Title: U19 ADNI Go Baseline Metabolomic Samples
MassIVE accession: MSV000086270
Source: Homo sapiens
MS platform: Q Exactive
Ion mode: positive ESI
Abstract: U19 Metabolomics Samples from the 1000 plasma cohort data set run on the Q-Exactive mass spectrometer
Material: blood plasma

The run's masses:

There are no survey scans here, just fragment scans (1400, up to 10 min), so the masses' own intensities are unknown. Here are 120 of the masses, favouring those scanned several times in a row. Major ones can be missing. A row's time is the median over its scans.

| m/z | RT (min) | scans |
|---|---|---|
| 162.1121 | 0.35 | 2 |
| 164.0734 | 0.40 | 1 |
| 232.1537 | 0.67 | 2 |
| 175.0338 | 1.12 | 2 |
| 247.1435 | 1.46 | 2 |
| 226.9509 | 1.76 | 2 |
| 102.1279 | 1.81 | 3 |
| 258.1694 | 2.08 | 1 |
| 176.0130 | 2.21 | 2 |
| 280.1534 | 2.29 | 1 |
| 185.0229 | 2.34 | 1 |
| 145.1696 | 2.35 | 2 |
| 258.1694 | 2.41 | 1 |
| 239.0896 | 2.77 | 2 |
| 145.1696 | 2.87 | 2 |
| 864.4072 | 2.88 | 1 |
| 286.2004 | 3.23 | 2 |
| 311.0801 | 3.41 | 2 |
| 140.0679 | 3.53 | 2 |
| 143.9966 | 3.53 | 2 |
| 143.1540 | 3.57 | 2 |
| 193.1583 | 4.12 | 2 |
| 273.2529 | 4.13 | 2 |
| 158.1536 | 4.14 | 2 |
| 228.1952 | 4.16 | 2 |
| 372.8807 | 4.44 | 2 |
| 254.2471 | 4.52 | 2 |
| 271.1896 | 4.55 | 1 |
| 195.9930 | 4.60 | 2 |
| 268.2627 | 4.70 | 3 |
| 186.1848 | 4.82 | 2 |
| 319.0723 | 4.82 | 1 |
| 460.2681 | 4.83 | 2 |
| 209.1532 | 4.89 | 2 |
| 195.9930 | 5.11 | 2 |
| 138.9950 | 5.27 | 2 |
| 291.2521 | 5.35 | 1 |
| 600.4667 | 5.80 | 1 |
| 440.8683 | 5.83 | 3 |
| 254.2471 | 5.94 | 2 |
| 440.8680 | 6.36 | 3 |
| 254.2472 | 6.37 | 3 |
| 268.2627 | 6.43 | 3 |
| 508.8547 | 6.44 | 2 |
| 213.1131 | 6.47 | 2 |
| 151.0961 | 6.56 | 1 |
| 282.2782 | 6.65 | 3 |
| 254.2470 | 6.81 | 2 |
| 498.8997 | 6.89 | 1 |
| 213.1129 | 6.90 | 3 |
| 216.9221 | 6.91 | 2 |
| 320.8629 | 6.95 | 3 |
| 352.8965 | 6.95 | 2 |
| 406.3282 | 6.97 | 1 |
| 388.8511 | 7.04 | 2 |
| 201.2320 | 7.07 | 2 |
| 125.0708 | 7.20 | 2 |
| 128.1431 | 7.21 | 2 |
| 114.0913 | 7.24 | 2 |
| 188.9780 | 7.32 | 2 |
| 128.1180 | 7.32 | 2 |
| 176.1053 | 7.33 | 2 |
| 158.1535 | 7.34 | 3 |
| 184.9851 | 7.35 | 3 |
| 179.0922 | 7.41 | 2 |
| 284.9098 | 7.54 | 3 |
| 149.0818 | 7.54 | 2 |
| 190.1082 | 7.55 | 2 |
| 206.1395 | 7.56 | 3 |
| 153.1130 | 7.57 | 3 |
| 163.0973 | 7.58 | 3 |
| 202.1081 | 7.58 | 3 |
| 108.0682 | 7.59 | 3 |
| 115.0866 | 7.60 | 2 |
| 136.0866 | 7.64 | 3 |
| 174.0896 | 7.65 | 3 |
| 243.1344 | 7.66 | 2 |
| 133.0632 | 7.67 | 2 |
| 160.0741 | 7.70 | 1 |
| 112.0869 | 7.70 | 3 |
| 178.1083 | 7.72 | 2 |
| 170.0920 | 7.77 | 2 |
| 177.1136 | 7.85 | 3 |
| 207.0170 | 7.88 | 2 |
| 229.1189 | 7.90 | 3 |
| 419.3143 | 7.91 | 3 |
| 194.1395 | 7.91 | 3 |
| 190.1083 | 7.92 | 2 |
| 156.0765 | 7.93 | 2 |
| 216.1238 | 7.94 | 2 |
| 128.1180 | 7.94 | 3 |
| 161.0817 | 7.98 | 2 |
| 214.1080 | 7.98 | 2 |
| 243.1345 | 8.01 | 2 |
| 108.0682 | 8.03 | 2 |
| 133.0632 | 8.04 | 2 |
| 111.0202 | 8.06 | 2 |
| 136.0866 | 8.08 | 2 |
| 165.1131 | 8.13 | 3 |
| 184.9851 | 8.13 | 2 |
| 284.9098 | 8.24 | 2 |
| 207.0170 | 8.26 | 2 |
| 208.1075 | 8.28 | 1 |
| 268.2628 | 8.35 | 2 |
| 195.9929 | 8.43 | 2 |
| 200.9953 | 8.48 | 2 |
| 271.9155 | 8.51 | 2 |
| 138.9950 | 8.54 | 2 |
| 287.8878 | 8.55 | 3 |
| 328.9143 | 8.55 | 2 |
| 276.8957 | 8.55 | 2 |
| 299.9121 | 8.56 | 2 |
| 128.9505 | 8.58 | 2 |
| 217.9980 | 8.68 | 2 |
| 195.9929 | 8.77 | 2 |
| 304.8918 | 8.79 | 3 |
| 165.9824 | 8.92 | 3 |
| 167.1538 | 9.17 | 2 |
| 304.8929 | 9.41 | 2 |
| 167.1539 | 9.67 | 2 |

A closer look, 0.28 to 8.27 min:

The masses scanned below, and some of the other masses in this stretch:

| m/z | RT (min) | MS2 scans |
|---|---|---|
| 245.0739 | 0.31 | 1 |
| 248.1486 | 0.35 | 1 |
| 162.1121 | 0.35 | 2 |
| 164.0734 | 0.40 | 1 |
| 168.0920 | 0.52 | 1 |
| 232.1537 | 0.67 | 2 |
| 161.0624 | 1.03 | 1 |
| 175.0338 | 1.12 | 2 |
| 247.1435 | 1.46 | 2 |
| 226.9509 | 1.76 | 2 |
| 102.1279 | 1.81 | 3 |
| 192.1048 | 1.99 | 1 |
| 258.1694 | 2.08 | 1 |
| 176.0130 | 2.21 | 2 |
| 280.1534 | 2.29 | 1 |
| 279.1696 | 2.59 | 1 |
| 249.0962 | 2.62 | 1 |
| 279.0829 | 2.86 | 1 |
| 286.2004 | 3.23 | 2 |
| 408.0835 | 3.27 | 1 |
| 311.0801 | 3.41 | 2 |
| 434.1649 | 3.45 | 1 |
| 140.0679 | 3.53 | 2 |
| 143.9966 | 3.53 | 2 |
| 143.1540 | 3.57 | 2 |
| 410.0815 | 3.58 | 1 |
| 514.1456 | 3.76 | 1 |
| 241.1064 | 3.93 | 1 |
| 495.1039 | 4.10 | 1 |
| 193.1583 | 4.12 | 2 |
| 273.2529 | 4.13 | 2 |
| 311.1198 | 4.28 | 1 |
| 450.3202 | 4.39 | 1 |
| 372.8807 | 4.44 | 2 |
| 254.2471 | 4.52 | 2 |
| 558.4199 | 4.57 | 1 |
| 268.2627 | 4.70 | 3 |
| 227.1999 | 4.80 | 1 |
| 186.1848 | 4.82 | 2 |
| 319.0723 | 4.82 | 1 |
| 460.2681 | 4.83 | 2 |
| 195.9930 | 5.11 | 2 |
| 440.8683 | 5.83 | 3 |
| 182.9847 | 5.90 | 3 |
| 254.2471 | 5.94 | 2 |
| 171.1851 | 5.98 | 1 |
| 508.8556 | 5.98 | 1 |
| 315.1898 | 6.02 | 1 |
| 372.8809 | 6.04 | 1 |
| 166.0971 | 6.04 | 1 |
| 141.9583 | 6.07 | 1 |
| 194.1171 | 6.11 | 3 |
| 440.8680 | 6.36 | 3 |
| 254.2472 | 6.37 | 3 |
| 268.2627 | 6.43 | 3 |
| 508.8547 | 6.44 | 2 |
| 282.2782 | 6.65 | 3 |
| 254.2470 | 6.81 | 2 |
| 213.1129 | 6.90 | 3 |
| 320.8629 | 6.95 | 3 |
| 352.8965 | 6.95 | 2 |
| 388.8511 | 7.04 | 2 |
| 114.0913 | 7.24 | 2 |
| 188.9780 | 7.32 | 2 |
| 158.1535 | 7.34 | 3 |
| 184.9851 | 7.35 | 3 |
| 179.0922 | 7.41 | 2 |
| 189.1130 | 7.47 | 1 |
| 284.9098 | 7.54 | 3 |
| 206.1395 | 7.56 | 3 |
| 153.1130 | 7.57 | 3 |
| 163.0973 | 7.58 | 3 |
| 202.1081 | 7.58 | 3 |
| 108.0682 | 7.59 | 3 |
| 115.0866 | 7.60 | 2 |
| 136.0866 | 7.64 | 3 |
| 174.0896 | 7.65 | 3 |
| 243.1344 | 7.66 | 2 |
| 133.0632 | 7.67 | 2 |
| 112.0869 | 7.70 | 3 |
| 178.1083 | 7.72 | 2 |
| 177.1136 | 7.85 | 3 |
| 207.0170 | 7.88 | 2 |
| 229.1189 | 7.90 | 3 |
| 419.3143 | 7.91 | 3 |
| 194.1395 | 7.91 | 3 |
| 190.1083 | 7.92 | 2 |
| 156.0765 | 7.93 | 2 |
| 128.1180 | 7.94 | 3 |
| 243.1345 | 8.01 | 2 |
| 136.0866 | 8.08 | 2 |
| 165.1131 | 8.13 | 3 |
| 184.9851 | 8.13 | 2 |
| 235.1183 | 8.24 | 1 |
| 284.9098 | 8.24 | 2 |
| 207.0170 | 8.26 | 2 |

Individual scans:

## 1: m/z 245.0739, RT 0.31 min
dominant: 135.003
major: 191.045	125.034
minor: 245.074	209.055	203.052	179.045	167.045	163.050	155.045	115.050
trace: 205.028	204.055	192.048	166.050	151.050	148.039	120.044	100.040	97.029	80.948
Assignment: Likely formula C7H14N2O6 ([M+Na]+, ion C7H14N2NaO6+). Confidence 0.93. Class: Organooxygen compounds. This ion alone may not settle the call.
Assigned peaks: 115.050 C4H7N2O2+ | 125.034 C5H5N2O2+ | 135.003 C2H3N2O5+ | 155.045 C6H7N2O3+ | 167.045 C7H7N2O3+ | 203.052 C6H12NaO6+ loss of CH2N2 | 245.074 C7H14N2NaO6+ (precursor)

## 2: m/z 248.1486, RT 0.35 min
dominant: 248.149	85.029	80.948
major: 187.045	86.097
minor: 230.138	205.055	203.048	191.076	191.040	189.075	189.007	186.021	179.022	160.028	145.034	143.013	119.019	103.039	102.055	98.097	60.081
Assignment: acylcarnitine; CAR 4:0;O; C11H21NO5; [M+H]+. Only the carbons, unsaturation and extra oxygens of the chain are known.
Assigned peaks: 60.081 C3H10N+ | 85.029 C4H5O2+ | 86.097 C5H12N+ | 98.097 C6H12N+ | 102.055 C4H8NO2+ | 103.039 C4H7O3+ | 189.075 C8H13O5+ loss of C3H9N | 230.138 C11H20NO4+ loss of H2O | 248.149 C11H22NO5+ (precursor)

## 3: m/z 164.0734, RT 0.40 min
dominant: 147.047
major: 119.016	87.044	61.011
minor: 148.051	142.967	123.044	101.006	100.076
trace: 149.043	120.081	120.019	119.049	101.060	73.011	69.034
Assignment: Ion formula C6H14NO2S+; adduct and structure open. Confidence 1.00. Class: Carboxylic acids and derivatives.
Assigned peaks: 61.011 C2H5S+ | 87.044 C4H7O2+ loss of C2H7NS | 100.076 C5H10NO+ loss of CH4OS | 101.006 C4H5OS+ | 119.016 C4H7O2S+ loss of C2H7N | 147.047 C6H11O2S+ loss of NH3

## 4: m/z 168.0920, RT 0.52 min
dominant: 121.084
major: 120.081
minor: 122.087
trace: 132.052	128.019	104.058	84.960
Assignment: Ion formula probably C9H12NO2+. The selected precursor is its M+2 isotope peak.

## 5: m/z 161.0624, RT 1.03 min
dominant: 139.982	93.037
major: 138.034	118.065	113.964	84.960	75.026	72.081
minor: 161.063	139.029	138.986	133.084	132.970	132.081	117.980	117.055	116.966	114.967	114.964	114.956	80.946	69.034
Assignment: No formula scored well. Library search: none.

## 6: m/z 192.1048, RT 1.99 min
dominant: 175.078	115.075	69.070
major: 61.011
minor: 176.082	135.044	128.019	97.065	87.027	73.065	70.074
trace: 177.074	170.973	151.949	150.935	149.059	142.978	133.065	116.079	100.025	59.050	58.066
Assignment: Ion formula C8H18NO2S+; adduct and structure open. Confidence 1.00.
Assigned peaks: 58.066 C3H8N+ | 61.011 C2H5S+ | 69.070 C5H9+ | 73.065 C4H9O+ | 87.027 C4H7S+ | 97.065 C6H9O+ | 115.075 C6H11O2+ loss of C2H7NS | 175.078 C8H15O2S+ loss of NH3

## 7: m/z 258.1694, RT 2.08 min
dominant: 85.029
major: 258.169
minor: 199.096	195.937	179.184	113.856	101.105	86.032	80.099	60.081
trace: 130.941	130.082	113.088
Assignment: CAR 6:1, C13H23NO4, [M+H]+; acylcarnitine by its class-specific fragments.
Assigned peaks: 60.081 C3H10N+ | 85.029 C4H5O2+ | 199.096 C10H15O4+ loss of C3H9N | 258.169 C13H24NO4+ (precursor)

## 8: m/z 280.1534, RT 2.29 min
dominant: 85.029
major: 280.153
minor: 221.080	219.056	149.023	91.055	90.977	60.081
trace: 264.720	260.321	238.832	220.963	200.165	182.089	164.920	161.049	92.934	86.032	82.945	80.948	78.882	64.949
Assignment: Ion formula C15H22NO4+; adduct and structure open. This scan alone may not settle the call. Confidence 0.98.
Assigned peaks: 60.081 C3H10N+ | 85.029 C4H5O2+ | 91.055 C7H7+ | 149.023 C8H5O3+ | 221.080 C12H13O4+ loss of C3H9N | 280.153 C15H22NO4+ (precursor)

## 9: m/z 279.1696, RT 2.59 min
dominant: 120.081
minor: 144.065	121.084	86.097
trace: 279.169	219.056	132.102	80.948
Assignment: Level 2: H-Phe-Leu-OH | C15H22N2O3 | [M+H]+ | CC(C)CC(NC(=O)C(N)Cc1ccccc1)C(=O)O The isomer Phenylalanylisoleucine (CCC(C)C(NC(=O)C(N)Cc1ccccc1)C(=O)O) fits about as well.
Assigned peaks: 86.097 C5H12N+ | 120.081 C8H10N+ | 132.102 C6H14NO2+ | 279.169 C15H23N2O3+ (precursor)

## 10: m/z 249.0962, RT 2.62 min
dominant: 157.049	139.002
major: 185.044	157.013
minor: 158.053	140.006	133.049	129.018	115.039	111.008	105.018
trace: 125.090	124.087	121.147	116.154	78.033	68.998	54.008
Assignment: Likely formula C10H16O7 ([M+H]+, ion C10H17O7+). Confidence 1.00. Class: Carboxylic acids and derivatives.
Assigned peaks: 105.018 C3H5O4+ | 111.008 C5H3O3+ | 115.039 C5H7O3+ | 129.018 C5H5O4+ | 133.049 C5H9O4+ | 157.049 C7H9O4+ loss of C3H8O3 | 185.044 C8H9O5+

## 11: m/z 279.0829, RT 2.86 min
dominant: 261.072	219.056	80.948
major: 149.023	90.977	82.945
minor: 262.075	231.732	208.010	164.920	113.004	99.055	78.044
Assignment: Ion formula probably C12H16NaO6+. This ion alone may not settle the call.

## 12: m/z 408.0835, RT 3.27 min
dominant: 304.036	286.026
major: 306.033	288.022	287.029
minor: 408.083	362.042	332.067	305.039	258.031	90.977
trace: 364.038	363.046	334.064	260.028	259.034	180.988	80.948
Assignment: Likely formula C19H18ClNO7 ([M+H]+, ion C19H19ClNO7+). Confidence 0.98.
Candidates for C19H18ClNO7 [M+H]+, with the chance of each: CCOC(=O)c1c(COCC(=O)O)nc(C)c(C(=O)O)c1-c1ccccc1Cl, p=0.49 | CCOC(=O)c1c(C)nc(CO)c(C(=O)OCC(=O)O)c1-c1ccccc1Cl (in silico), p=0.03 | none of these, p=0.48
Assigned peaks: 258.031 C14H9ClNO2+ | 286.026 C15H9ClNO3+ | 304.036 C15H11ClNO4+ | 332.067 C17H15ClNO4+ loss of C2H4O3 | 362.042 C17H13ClNO6+ loss of C2H6O | 408.083 C19H19ClNO7+ (precursor)

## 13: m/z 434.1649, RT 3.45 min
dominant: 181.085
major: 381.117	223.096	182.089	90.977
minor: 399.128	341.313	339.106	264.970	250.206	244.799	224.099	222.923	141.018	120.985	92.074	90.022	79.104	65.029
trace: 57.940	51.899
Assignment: Likely formula C18H24O11 ([M+NH4]+, ion C18H28NO11+). Confidence 0.96.
Assigned peaks: 141.018 C6H5O4+ | 181.085 C10H13O3+ | 223.096 C12H15O4+ | 381.117 C18H21O9+ loss of 2 H2O + NH3 | 399.128 C18H23O10+ loss of H2O + NH3

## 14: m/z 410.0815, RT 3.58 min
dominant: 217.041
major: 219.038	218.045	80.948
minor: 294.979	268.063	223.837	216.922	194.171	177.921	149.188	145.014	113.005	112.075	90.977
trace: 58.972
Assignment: Ion formula probably C19H21ClNO5S+. Confidence 0.60.
Assigned peaks: 112.075 C6H10NO+ | 113.005 C5H5OS+ | 145.014 C5H5O5+ | 217.041 C13H10ClO+ | 268.063 C12H14NO4S+

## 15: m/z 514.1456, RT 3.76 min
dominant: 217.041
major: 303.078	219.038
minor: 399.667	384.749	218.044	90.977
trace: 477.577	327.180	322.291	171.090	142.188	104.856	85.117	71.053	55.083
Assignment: Ion formula probably C23H29ClNO10+. Confidence 0.51.
Assigned peaks: 217.041 C13H10ClO+ | 219.038 C7H9NO7+• | 303.078 C17H16ClO3+ | 327.180 C17H27O6+

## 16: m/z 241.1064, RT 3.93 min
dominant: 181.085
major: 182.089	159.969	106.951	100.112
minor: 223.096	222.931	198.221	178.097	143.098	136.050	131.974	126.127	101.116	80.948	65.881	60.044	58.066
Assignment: Likely formula C12H16O5 ([M+H]+, ion C12H17O5+). Much of the strong signal is not assigned to this ion.

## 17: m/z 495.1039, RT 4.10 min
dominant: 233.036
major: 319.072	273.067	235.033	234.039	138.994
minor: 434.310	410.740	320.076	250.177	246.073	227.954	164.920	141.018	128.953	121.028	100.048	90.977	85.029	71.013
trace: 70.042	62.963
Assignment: [M+H]+ of C23H23ClO10; a weak lead is Fenofibryl glucuronide, CC(C)(Oc1ccc(C(=O)c2ccc(Cl)cc2)cc1)C(=O)OC1OC(C(=O)O)C(O)C(O)C1O or something close to it. Confidence 0.67. Class: Benzene and substituted derivatives.
Assigned peaks: 62.963 CClO+ | 71.013 C3H3O2+ | 85.029 C4H5O2+ | 121.028 C7H5O2+ | 138.994 C7H4ClO+ | 141.018 C6H5O4+ | 233.036 C13H10ClO2+ | 273.067 C16H14ClO2+

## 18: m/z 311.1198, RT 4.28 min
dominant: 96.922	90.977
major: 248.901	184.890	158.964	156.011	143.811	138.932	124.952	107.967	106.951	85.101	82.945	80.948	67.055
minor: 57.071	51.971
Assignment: Ion formula probably C19H20O2P+. This ion alone may not settle the call.

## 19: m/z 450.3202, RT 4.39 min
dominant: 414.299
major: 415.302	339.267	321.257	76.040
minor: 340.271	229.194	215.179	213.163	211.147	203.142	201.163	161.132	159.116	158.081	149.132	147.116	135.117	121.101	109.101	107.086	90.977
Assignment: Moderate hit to Glycoursodeoxycholic acid, C(CC(C)C1CCC2C3C(O)CC4CC(O)CCC4(C)C3CCC12C)C(=O)NCC(=O)O; C26H43NO5 as [M+H]+. The formula is firmer than the structure. The spectrum does not separate it from glycodeoxycholic acid (CC(CCC(=O)NCC(=O)O)C1CCC2C3CCC4CC(O)CCC4(C)C3CC(O)C12C).
Assigned peaks: 76.040 C2H6NO2+ | 107.086 C8H11+ | 109.101 C8H13+ | 121.101 C9H13+ | 135.117 C10H15+ | 147.116 C11H15+ | 149.132 C11H17+ | 158.081 C7H12NO3+ | 159.116 C12H15+ | 161.132 C12H17+ | 201.163 C15H21+ | 211.147 C16H19+ | 213.163 C16H21+ | 215.179 C16H23+ | 229.194 C17H25+ | 321.257 C24H33+ | 339.267 C24H35O+ | 414.299 C26H40NO3+ loss of 2 H2O

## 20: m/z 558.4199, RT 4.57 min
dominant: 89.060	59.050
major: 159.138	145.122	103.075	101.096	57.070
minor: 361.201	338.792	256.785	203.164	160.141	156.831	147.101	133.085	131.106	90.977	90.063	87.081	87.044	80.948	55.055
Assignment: Likely formula C27H56O10 ([M+NH4]+, ion C27H60NO10+). Confidence 0.95. Class: Organooxygen compounds.
Assigned peaks: 55.055 C4H7+ | 57.070 C4H9+ | 59.050 C3H7O+ | 87.044 C4H7O2+ | 87.081 C5H11O+ | 89.060 C4H9O2+ | 101.096 C6H13O+ | 103.075 C5H11O2+ | 131.106 C7H15O2+ | 133.085 C6H13O3+ | 145.122 C8H17O2+ | 147.101 C7H15O3+ | 159.138 C9H19O2+ | 203.164 C11H23O3+

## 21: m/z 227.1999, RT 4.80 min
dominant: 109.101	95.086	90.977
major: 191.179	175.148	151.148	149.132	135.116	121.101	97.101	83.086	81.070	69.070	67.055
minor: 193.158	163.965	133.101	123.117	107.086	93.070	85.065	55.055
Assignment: Likely formula C14H26O2 ([M+H]+, ion C14H27O2+). Confidence 0.99.
Assigned peaks: 55.055 C4H7+ | 67.055 C5H7+ | 69.070 C5H9+ | 81.070 C6H9+ | 83.086 C6H11+ | 85.065 C5H9O+ | 93.070 C7H9+ | 95.086 C7H11+ | 97.101 C7H13+ | 107.086 C8H11+ | 109.101 C8H13+ | 121.101 C9H13+ | 123.117 C9H15+ | 149.132 C11H17+ | 151.148 C11H19+ loss of C3H8O2 | 175.148 C13H19+ | 191.179 C14H23+ loss of 2 H2O | 193.158 C13H21O+

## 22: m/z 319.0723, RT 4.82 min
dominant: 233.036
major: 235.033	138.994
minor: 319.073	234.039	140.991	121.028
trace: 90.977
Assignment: Putatively Fenofibric acid (C17H15ClO4, [M+H]+): O=C(O)C(C)(C)Oc1ccc(C(=O)c2ccc(Cl)cc2)cc1.
Assigned peaks: 121.028 C7H5O2+ | 138.994 C7H4ClO+ (piece *C(=O)c1ccc(Cl)cc1) | 233.036 C13H10ClO2+ (piece *Oc1ccc(C(=O)c2ccc(Cl)cc2)cc1) | 319.073 C17H16ClO4+ (precursor)

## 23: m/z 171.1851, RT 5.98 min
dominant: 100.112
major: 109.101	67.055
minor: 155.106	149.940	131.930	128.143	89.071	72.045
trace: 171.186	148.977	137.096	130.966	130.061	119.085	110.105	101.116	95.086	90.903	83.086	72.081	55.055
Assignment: Likely formula C10H22N2 ([M+H]+, ion C10H23N2+). Confidence 0.89.
Assigned peaks: 55.055 C4H7+ | 67.055 C5H7+ | 83.086 C6H11+ loss of C4H12N2 | 100.112 C6H14N+ loss of C4H9N | 128.143 C8H18N+ loss of C2H5N | 171.186 C10H23N2+ (precursor)

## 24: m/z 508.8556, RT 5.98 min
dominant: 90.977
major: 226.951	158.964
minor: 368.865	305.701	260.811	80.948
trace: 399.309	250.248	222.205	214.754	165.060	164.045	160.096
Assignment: Likely inorganic or metal-containing ion. Confidence 0.80.

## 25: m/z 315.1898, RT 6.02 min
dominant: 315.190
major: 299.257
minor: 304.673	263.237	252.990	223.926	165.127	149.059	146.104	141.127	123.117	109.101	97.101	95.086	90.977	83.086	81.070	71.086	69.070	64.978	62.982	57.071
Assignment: Small ions: 165.127 C11H17O+, 141.127 C9H17O+, 123.117 C9H15+, 109.101 C8H13+, 97.101 C7H13+, 95.086 C7H11+, 83.086 C6H11+, 81.070 C6H9+. No formula scored well. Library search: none.

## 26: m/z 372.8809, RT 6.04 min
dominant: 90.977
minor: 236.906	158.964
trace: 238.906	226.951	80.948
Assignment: Likely inorganic or metal-containing ion. Confidence 0.80.

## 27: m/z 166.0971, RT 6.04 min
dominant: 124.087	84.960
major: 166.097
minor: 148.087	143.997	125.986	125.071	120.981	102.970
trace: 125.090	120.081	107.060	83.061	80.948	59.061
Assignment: Likely formula C8H11N3O ([M+H]+, ion C8H12N3O+). Much of the strong signal is not assigned to this ion.

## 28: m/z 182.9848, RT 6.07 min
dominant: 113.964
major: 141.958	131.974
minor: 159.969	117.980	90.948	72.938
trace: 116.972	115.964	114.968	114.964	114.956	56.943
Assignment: Likely inorganic or metal-containing ion. Confidence 0.80.

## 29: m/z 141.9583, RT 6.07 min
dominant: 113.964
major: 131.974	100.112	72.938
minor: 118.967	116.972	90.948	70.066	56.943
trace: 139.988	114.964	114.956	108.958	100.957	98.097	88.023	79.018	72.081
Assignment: Likely inorganic or metal-containing ion. Confidence 0.80.

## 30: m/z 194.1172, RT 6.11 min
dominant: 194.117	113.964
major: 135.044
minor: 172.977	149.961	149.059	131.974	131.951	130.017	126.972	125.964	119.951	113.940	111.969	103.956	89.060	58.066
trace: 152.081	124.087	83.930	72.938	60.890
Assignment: Ion formula C11H16NO2+; adduct and structure open. This scan alone may not settle the call.

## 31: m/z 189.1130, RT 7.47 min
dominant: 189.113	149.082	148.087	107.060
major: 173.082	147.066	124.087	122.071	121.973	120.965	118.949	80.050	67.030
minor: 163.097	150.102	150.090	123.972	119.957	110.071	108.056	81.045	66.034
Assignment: Ion formula C10H13N4+; adduct and structure open. Confidence 0.94.
Assigned peaks: 66.034 C4H4N+ | 67.030 C3H3N2+ | 80.050 C5H6N+ | 81.045 C4H5N2+ | 107.060 C6H7N2+ loss of C4H6N2 | 108.056 C5H6N3+ loss of C5H7N | 110.071 C5H8N3+ loss of C5H5N | 122.071 C6H8N3+ loss of C4H5N | 124.087 C6H10N3+ loss of C4H3N | 147.066 C7H7N4+ loss of C3H6 | 148.087 C8H10N3+ loss of C2H3N | 149.082 C7H9N4+ loss of C3H4 | 150.090 C7H10N4+• | 150.102 C8H12N3+ loss of C2HN | 163.097 C8H11N4+ loss of C2H2 | 173.082 C9H9N4+ loss of CH4 | 189.113 C10H13N4+ (precursor)

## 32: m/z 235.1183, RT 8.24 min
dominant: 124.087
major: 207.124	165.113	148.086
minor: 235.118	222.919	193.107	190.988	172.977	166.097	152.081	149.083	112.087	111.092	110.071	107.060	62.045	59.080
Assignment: Ion formula probably C11H15N4O2+. Confidence 0.51.
Assigned peaks: 107.060 C6H7N2+ | 110.071 C5H8N3+ | 111.092 C6H11N2+ | 112.087 C5H10N3+ | 124.087 C6H10N3+ | 148.086 C8H10N3+ loss of C3H5NO2 | 149.083 C7H9N4+ loss of C4H6O2 | 152.081 C7H10N3O+ loss of C4H5NO | 165.113 C8H13N4+ loss of C3H2O2 | 166.097 C8H12N3O+ loss of C3H3NO | 207.124 C10H15N4O+ loss of CO | 235.118 C11H15N4O2+ (precursor)

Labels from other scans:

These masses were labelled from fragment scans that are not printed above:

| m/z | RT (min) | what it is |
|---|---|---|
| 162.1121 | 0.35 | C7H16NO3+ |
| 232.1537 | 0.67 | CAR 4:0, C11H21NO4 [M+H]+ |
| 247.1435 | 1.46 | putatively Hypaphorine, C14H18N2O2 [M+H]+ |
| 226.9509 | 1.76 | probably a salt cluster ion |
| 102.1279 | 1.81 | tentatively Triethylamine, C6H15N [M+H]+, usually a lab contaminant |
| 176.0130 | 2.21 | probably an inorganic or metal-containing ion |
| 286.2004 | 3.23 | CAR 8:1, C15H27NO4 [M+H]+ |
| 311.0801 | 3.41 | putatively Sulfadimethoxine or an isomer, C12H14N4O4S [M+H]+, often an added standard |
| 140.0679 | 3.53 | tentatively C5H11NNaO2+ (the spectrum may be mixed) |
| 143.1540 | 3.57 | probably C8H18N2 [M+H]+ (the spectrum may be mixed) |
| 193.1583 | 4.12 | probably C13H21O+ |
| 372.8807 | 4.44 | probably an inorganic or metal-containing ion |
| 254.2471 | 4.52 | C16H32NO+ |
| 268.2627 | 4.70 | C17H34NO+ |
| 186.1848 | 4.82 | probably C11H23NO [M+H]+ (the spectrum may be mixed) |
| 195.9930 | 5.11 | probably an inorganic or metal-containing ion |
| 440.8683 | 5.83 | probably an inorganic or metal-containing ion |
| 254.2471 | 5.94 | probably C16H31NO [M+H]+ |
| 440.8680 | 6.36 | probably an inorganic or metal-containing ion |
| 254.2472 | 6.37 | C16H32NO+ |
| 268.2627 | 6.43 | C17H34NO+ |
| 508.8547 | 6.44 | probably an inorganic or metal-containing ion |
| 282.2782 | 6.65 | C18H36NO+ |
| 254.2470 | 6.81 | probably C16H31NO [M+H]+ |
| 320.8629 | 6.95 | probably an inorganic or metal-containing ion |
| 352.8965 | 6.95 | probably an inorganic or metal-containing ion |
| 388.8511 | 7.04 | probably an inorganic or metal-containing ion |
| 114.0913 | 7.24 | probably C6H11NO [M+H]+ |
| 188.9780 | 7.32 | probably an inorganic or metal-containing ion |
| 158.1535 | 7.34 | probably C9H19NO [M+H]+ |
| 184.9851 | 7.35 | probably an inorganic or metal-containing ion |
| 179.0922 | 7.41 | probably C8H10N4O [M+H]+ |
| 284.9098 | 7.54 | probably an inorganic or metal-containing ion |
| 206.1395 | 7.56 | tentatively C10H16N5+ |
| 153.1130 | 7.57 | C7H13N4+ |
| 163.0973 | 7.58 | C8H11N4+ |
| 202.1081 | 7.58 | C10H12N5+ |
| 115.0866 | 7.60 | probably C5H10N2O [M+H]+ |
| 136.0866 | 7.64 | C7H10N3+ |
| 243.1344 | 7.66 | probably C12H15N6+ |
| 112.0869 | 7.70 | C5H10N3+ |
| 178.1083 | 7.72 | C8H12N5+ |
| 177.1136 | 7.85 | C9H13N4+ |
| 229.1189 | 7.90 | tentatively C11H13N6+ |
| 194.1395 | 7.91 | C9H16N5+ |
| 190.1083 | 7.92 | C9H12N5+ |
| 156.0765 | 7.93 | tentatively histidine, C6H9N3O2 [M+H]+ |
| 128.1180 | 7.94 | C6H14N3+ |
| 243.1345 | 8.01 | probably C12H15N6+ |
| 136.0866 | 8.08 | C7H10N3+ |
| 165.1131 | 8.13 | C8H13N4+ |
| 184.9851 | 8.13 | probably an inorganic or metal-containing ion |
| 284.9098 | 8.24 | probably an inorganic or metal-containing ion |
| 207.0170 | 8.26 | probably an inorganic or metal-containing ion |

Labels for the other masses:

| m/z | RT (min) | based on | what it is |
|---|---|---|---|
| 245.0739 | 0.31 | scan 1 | probably C7H14N2O6 [M+Na]+ |
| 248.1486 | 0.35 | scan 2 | CAR 4:0;O, C11H21NO5 [M+H]+ |
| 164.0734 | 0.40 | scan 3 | C6H14NO2S+ |
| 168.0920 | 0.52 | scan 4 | perhaps an isotope peak of C9H12NO2+ |
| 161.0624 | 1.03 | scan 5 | unlabelled |
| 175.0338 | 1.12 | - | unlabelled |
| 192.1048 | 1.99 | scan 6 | C8H18NO2S+ |
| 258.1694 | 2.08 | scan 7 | CAR 6:1, C13H23NO4 [M+H]+ |
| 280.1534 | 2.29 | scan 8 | probably C15H22NO4+ |
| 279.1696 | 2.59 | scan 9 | putatively H-Phe-Leu-OH or an isomer, C15H22N2O3 [M+H]+ |
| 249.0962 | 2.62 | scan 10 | probably C10H16O7 [M+H]+ |
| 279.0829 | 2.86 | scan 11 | tentatively C12H16NaO6+ |
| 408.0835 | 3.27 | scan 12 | probably C19H18ClNO7 [M+H]+ |
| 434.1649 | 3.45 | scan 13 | probably C18H24O11 [M+NH4]+ |
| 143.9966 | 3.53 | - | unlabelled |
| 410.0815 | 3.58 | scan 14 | tentatively C19H21ClNO5S+ |
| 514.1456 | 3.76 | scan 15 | tentatively C23H29ClNO10+ |
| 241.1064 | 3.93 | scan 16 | probably C12H16O5 [M+H]+ (the spectrum may be mixed) |
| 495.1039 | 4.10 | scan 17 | tentatively Fenofibryl glucuronide or an isomer, C23H23ClO10 [M+H]+ |
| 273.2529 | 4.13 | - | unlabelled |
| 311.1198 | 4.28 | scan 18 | tentatively C19H20O2P+ |
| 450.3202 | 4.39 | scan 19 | tentatively Glycoursodeoxycholic acid or an isomer, C26H43NO5 [M+H]+ |
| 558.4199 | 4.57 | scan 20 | probably C27H56O10 [M+NH4]+ |
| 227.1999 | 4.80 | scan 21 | probably C14H26O2 [M+H]+ |
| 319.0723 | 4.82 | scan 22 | putatively Fenofibric acid, C17H15ClO4 [M+H]+ |
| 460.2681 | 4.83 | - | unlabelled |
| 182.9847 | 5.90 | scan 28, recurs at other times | probably an inorganic or metal-containing ion (perhaps background, or a peak's tail) |
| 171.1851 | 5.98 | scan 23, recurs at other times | probably C10H22N2 [M+H]+ (perhaps background, or a peak's tail) |
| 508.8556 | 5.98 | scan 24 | probably an inorganic or metal-containing ion |
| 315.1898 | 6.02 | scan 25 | unlabelled |
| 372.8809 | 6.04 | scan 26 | probably an inorganic or metal-containing ion |
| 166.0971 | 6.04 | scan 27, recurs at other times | probably C8H11N3O [M+H]+ (the spectrum may be mixed) (perhaps background, or a peak's tail) |
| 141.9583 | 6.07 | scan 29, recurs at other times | probably an inorganic or metal-containing ion (perhaps background, or a peak's tail) |
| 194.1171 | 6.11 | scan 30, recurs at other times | probably C11H16NO2+ (perhaps background, or a peak's tail) |
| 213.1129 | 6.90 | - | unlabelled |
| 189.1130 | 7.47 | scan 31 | C10H13N4+ |
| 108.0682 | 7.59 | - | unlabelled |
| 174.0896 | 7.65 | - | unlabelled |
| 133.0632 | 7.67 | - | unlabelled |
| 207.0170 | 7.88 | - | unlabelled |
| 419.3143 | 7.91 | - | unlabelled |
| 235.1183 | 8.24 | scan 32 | tentatively C11H15N4O2+ |